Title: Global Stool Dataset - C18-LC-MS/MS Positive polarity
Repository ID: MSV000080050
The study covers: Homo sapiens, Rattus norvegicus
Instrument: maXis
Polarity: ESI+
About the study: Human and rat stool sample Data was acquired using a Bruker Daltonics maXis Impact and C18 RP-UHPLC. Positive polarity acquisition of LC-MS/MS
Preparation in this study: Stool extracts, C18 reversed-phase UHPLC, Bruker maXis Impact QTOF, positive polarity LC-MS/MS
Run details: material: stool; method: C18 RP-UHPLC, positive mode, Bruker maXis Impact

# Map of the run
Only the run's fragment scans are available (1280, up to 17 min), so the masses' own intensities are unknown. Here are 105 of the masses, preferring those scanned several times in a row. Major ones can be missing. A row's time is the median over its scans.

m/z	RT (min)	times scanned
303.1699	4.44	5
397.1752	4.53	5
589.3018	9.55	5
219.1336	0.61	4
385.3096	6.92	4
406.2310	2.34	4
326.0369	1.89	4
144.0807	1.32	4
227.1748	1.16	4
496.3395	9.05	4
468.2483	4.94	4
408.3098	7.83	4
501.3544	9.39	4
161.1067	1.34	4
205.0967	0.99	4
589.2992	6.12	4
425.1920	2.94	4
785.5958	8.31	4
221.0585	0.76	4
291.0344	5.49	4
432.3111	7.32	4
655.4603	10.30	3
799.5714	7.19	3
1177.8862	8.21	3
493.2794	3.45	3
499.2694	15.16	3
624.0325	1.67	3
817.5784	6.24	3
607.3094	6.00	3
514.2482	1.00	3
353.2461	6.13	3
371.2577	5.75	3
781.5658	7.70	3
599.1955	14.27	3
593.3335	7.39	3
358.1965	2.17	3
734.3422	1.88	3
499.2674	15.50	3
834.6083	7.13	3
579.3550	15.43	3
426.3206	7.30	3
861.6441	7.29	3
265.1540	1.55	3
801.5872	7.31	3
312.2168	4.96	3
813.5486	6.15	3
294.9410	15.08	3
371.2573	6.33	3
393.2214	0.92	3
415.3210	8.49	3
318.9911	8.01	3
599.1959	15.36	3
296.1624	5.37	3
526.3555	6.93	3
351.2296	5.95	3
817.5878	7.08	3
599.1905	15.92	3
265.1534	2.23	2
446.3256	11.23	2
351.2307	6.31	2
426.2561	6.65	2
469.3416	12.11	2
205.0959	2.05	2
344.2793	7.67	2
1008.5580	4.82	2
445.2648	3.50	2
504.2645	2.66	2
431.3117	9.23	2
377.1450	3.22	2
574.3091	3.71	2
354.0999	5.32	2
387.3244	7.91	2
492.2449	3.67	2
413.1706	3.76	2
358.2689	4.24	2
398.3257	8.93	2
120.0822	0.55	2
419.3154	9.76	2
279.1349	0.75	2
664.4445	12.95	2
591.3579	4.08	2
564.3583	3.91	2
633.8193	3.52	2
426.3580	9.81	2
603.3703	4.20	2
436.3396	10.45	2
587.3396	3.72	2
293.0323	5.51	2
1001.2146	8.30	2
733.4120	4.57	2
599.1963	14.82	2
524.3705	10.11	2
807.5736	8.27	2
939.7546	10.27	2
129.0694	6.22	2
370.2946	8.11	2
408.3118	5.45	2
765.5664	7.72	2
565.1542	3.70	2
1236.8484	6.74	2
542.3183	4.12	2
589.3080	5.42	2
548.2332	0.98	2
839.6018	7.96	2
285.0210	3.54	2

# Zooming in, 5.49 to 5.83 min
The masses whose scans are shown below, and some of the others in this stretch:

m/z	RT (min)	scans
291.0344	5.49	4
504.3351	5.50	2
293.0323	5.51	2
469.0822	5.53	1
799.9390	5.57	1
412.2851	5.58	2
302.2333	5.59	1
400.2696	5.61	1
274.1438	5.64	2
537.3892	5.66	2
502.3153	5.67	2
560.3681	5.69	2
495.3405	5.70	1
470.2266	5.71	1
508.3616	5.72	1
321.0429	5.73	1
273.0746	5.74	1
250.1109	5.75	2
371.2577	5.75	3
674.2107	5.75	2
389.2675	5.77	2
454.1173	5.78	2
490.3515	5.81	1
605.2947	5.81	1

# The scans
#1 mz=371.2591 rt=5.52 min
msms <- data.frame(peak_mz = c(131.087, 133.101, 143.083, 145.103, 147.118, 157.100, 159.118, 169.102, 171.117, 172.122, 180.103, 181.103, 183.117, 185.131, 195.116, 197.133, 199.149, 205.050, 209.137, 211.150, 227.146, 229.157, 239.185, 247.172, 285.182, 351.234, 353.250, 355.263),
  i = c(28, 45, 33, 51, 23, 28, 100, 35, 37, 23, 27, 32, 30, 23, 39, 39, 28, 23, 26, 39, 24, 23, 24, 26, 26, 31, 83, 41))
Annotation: Peaks explained: 197.133 C15H17+, 195.116 C15H15+, 183.117 C14H15+, 171.117 C13H15+, 157.100 C12H13+, 133.101 C10H13+. Ion formula C24H35O3+; adduct and structure open.

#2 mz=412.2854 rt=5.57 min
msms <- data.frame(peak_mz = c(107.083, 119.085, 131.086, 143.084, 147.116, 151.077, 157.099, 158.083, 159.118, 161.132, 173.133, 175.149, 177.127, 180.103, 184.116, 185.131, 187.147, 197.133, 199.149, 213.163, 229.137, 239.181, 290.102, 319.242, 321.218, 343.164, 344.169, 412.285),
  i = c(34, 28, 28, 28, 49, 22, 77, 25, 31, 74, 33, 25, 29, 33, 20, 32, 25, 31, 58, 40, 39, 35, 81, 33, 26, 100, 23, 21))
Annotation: Best ion formula, uncertain: C26H38NO3+. This ion alone may not settle the call.

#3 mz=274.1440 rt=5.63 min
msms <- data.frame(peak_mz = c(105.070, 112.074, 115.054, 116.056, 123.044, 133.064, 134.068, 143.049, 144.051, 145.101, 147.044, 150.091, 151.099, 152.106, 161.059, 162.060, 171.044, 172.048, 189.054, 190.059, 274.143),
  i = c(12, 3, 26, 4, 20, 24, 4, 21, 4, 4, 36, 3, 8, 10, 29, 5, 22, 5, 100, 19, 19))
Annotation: Fragments: 189.054 C11H9O3+, 161.059 C10H9O2+, 147.044 C9H7O2+. Tentatively O=C(C=CC=Cc1ccc(O)c(O)c1)N1CCCCC1 (C16H19NO3, [M+H]+).
Candidates for C16H19NO3 [M+H]+, with the chance of each: 0.65 O=C(C=CC=Cc1ccc(O)c(O)c1)N1CCCCC1; 0.03 O=C(C=CC=Cc1cccc(O)c1O)N1CCCCC1 (in silico); 0.32 other

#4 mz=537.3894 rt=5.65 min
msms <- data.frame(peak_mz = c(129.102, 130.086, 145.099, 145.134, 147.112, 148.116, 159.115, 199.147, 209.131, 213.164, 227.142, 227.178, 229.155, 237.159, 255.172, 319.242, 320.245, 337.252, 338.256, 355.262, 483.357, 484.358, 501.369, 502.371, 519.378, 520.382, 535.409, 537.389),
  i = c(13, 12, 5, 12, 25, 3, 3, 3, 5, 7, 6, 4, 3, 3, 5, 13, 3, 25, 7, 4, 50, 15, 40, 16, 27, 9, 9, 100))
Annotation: Losses: H2O (water) to 519.378, H4O2 (two waters) to 501.369. Putatively Lys-CA (C30H52N2O6, [M+H]+): CC(CCC(=O)NC(CCCCN)C(=O)O)C1CCC2C3C(O)CC4CC(O)CCC4(C)C3CC(O)C12C

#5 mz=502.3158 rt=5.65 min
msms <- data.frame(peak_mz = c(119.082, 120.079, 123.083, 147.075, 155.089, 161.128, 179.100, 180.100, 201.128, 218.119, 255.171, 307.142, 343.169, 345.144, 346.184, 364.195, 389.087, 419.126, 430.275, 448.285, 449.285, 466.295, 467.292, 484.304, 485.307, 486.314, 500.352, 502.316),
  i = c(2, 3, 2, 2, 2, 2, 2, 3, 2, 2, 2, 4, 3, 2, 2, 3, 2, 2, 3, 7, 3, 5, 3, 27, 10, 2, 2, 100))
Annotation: Assigned product ions: 484.304 C29H42NO5+, 466.295 C29H40NO4+, 448.285 C29H38NO3+, 120.079 C8H10N+. Best ion formula, uncertain: C29H44NO6+.

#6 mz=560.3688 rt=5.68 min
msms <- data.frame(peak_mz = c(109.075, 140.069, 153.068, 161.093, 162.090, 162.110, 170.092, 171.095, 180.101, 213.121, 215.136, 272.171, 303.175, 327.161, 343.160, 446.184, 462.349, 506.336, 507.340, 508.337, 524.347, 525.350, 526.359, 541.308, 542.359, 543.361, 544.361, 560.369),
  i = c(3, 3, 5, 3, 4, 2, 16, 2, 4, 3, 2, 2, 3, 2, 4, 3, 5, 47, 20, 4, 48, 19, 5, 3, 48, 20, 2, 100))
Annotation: Fragments: 542.359 C31H48N3O5+, 524.347 C31H46N3O4+, 506.336 C31H44N3O3+, 170.092 C7H12N3O2+. C31H50N3O6+; most likely C31H49N3O6 as [M+H]+. No structure assigned.
Candidates for C31H49N3O6 [M+H]+, with the chance of each: 0.22 CC(CCC(=O)NC(Cc1cncn1C)C(=O)O)C1CCC2C3C(O)CC4CC(O)CCC4(C)C3CC(O)C12C (in silico); 0.78 other

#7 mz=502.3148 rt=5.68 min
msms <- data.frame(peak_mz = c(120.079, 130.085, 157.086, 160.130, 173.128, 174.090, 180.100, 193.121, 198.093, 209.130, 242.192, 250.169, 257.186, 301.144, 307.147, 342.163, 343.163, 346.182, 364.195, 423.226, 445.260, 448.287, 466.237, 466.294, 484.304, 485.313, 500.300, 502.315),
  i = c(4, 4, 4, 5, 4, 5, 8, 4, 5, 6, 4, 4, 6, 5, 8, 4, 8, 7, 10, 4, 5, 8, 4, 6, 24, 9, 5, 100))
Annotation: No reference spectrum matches. Formula: undetermined. Losses from the precursor: H2O to 484.304, 2 H2O to 466.294.

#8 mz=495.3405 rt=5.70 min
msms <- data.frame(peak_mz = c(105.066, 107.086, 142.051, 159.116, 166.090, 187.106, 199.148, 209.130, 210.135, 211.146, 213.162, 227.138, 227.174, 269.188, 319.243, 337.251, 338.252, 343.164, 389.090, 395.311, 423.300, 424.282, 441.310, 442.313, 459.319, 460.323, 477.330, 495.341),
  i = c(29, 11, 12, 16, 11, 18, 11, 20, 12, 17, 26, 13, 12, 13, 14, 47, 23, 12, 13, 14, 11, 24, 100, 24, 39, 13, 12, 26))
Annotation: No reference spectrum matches. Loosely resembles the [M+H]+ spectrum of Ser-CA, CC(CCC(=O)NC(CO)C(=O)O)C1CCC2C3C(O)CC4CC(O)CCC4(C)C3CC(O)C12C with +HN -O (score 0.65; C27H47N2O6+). Formula: undetermined. Losses from the precursor: H2O to 477.330, 2 H2O to 459.319, 3 H2O to 441.310. By mass alone: 159.116 C12H15+, 107.086 C8H11+.

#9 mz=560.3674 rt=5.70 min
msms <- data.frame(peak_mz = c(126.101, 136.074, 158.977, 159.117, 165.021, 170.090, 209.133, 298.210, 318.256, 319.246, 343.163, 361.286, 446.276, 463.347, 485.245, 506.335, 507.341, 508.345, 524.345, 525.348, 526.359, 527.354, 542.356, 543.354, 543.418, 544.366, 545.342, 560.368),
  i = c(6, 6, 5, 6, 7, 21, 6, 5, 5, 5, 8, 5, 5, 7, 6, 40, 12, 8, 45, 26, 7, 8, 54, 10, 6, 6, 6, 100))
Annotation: Assigned ions: 542.356 C31H48N3O5+, 524.345 C31H46N3O4+, 506.335 C31H44N3O3+, 343.163 C19H23N2O4+. C31H50N3O6+; most likely C31H49N3O6 as [M+H]+. No structure assigned. Likely class: Steroids and steroid derivatives.
Candidates for C31H49N3O6 [M+H]+, with the chance of each: 0.22 CC(CCC(=O)NC(Cc1cncn1C)C(=O)O)C1CCC2C3C(O)CC4CC(O)CCC4(C)C3CC(O)C12C (in silico); 0.78 other

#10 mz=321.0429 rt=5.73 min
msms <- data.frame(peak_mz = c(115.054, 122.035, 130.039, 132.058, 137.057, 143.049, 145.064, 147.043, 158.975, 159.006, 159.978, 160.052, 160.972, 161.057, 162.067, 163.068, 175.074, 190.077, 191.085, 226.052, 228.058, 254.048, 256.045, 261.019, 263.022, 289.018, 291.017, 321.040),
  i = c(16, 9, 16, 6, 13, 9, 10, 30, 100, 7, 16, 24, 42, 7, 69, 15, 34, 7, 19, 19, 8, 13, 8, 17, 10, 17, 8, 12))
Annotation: Fragments: 191.085 C15H11+, 175.074 C11H11O2+, 158.975 C7H5Cl2+, 147.043 C9H7O2+. Best ion formula, uncertain: C17H15Cl2O2+.

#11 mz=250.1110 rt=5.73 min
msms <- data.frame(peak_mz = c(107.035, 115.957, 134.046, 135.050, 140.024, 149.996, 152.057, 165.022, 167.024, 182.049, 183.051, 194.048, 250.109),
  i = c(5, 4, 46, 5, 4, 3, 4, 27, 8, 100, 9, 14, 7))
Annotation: C11H16N5S+; most likely C11H15N5S as [M+H]+. No structure assigned. Likely class: Imidazopyrimidines.
Candidates for C11H15N5S [M+H]+, with the chance of each: 0.34 N-(3-methylbut-2-enyl)-2-methylsulfanyl-7H-purin-6-amine, CSc1nc(NCC=C(C)C)c2[nH]cnc2n1; 0.66 other

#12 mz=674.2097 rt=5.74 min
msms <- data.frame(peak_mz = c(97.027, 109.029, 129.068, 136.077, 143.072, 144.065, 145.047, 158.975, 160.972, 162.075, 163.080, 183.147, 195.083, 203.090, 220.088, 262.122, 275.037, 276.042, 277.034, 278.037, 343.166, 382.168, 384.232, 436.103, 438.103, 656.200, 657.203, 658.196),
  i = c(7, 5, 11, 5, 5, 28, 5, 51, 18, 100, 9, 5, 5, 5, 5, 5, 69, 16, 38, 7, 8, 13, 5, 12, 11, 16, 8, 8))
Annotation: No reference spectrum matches. Formula: undetermined. Losses from the precursor: H2O to 656.200. By mass alone: 144.065 C6H10NO3+.

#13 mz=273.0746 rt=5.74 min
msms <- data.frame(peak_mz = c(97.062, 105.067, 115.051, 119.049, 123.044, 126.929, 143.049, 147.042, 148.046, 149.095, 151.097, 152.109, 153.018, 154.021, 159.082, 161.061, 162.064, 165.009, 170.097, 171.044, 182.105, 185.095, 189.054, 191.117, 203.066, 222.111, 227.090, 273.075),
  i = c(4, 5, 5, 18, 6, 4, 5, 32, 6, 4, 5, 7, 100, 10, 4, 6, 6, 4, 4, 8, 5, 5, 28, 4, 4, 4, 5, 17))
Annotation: Peaks explained: 189.054 C11H9O3+, 185.095 C13H13O+, 171.044 C11H7O2+, 153.018 C7H5O4+, 123.044 C7H7O2+, 119.049 C8H7O+. [M+H]+ of C15H12O5; a weak lead is naringenin, O=C1CC(c2ccc(O)cc2)Oc2cc(O)cc(O)c21 or something close to it.

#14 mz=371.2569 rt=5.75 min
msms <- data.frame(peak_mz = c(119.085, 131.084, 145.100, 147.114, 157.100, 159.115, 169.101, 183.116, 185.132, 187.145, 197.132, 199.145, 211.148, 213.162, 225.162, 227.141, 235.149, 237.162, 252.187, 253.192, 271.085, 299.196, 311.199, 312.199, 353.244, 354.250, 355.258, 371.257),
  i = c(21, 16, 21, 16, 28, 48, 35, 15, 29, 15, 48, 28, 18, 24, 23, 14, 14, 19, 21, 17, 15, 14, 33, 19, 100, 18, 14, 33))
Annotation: Assigned ions: 311.199 C21H27O2+, 197.132 C15H17+, 185.132 C14H17+, 169.101 C13H13+. C24H35O3+; most likely C24H38O5 as [M+H-2H2O]+. No structure assigned.

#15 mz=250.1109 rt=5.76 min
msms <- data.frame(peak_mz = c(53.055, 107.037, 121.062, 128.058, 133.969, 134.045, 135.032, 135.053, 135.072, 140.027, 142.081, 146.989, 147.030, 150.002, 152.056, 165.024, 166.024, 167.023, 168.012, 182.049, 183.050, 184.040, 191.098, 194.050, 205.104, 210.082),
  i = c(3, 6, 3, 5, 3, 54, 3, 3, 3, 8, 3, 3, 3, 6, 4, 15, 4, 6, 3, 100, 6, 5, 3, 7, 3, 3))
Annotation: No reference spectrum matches. Formula candidates: C10H20NO4S+, score 0.41. Losses from the precursor: C5H8 to 182.049.

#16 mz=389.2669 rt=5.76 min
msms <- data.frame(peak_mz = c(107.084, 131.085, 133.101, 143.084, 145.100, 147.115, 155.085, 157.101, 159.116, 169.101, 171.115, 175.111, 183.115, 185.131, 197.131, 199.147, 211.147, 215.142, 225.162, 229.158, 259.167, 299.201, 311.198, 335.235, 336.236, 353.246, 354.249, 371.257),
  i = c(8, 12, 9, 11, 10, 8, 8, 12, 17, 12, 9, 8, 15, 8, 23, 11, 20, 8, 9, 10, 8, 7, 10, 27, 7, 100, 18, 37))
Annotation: Tentatively 7-Ketodeoxycholic acid, CC(CCC(=O)O)C1CCC2C3C(=O)CC4CC(O)CCC4(C)C3CC(O)C12C (C24H38O5, [M+H-H2O]+).
Candidates, with the chance of each: 0.67 7-Ketodeoxycholic acid, CC(CCC(=O)O)C1CCC2C3C(=O)CC4CC(O)CCC4(C)C3CC(O)C12C as [M+H-H2O]+; 0.04 CC(CCC(=O)O)C1CCC2C3=CCC4CC(O)CCC4(C)C3=CC(O)C21C as [M+H]+; 0.29 other

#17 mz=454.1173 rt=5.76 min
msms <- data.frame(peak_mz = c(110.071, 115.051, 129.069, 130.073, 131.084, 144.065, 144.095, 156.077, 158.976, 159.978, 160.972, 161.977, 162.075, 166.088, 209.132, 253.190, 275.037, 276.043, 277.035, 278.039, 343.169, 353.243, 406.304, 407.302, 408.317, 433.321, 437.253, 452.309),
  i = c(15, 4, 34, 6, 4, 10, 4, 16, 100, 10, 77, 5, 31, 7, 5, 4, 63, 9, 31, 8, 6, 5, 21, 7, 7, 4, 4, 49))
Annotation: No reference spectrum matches. Formula: undetermined. By mass alone: 144.065 C6H10NO3+, 129.069 C10H9+, 110.071 C5H8N3+. Often a marker: 110.071 (histidine immonium); isomers are possible.

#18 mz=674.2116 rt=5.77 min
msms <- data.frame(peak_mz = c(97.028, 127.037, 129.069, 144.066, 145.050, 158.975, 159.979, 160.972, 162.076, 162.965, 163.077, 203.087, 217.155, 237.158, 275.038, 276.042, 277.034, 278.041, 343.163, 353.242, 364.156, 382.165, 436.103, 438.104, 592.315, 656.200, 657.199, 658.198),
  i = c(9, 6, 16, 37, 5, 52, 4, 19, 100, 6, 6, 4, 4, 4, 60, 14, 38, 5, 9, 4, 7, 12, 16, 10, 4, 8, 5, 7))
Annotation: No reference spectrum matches. Formula: undetermined. By mass alone: 144.066 C6H10NO3+, 129.069 C10H9+.

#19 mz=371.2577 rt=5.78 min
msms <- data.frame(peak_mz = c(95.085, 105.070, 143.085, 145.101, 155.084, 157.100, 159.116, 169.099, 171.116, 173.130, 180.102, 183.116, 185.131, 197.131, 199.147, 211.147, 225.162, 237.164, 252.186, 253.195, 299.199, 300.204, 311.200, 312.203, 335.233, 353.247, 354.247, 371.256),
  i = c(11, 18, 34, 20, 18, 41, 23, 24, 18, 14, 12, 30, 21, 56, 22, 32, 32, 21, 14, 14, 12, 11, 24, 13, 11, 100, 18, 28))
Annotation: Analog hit: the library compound | CC(CCC(=O)O)C1CCC2(O)C3C(O)CC4CC(O)CCC4(C)C3CCC12C | [M+H-2H2O]+ | delta -2.0157 | -H2. (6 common, 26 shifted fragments) Ion formula C24H35O3+. The link is tentative.

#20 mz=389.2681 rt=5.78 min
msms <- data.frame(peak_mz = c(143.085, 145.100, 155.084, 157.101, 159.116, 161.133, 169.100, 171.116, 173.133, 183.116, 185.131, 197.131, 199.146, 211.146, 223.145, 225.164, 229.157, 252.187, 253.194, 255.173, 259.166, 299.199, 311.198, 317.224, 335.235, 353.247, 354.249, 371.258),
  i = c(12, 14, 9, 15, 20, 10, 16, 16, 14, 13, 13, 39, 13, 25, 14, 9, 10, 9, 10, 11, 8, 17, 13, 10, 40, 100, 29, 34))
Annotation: Ion formula C24H37O4+; adduct and structure open.

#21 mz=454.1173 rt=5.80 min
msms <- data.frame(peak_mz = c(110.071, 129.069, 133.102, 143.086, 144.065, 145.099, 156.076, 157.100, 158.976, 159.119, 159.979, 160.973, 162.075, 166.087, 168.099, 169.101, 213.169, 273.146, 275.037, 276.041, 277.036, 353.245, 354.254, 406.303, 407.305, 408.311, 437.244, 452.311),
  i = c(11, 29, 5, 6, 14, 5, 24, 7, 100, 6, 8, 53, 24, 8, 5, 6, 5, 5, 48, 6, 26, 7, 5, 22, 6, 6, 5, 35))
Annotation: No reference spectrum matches. Formula: undetermined. By mass alone: 166.087 C9H12NO2+, 156.076 C6H10N3O2+, 144.065 C6H10NO3+, 143.086 C11H11+, 129.069 C10H9+.

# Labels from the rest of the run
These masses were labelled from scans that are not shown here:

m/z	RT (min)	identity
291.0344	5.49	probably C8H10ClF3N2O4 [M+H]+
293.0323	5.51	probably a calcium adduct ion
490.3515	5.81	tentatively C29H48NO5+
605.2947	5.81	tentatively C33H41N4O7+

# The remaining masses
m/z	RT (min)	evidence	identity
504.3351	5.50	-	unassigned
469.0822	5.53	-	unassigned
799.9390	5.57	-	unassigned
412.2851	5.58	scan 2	tentatively C26H38NO3+
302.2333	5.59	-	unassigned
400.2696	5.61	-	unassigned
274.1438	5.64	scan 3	tentatively O=C(C=CC=Cc1ccc(O)c(O)c1)N1CCCCC1, C16H19NO3 [M+H]+
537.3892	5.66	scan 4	putatively Lys-CA, C30H52N2O6 [M+H]+
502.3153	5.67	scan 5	tentatively C29H44NO6+
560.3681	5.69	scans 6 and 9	probably C31H49N3O6 [M+H]+
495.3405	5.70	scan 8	unassigned
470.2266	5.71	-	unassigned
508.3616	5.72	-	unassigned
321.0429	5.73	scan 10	tentatively C17H15Cl2O2+
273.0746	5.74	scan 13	tentatively naringenin or an isomer, C15H12O5 [M+H]+
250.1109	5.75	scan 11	probably C11H15N5S [M+H]+
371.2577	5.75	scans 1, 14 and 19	probably C24H38O5 [M+H-2H2O]+
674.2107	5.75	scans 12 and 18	unassigned
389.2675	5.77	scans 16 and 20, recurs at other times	tentatively 7-Ketodeoxycholic acid, C24H38O5 [M+H-H2O]+ (perhaps background, or a peak's tail)
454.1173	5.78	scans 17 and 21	unassigned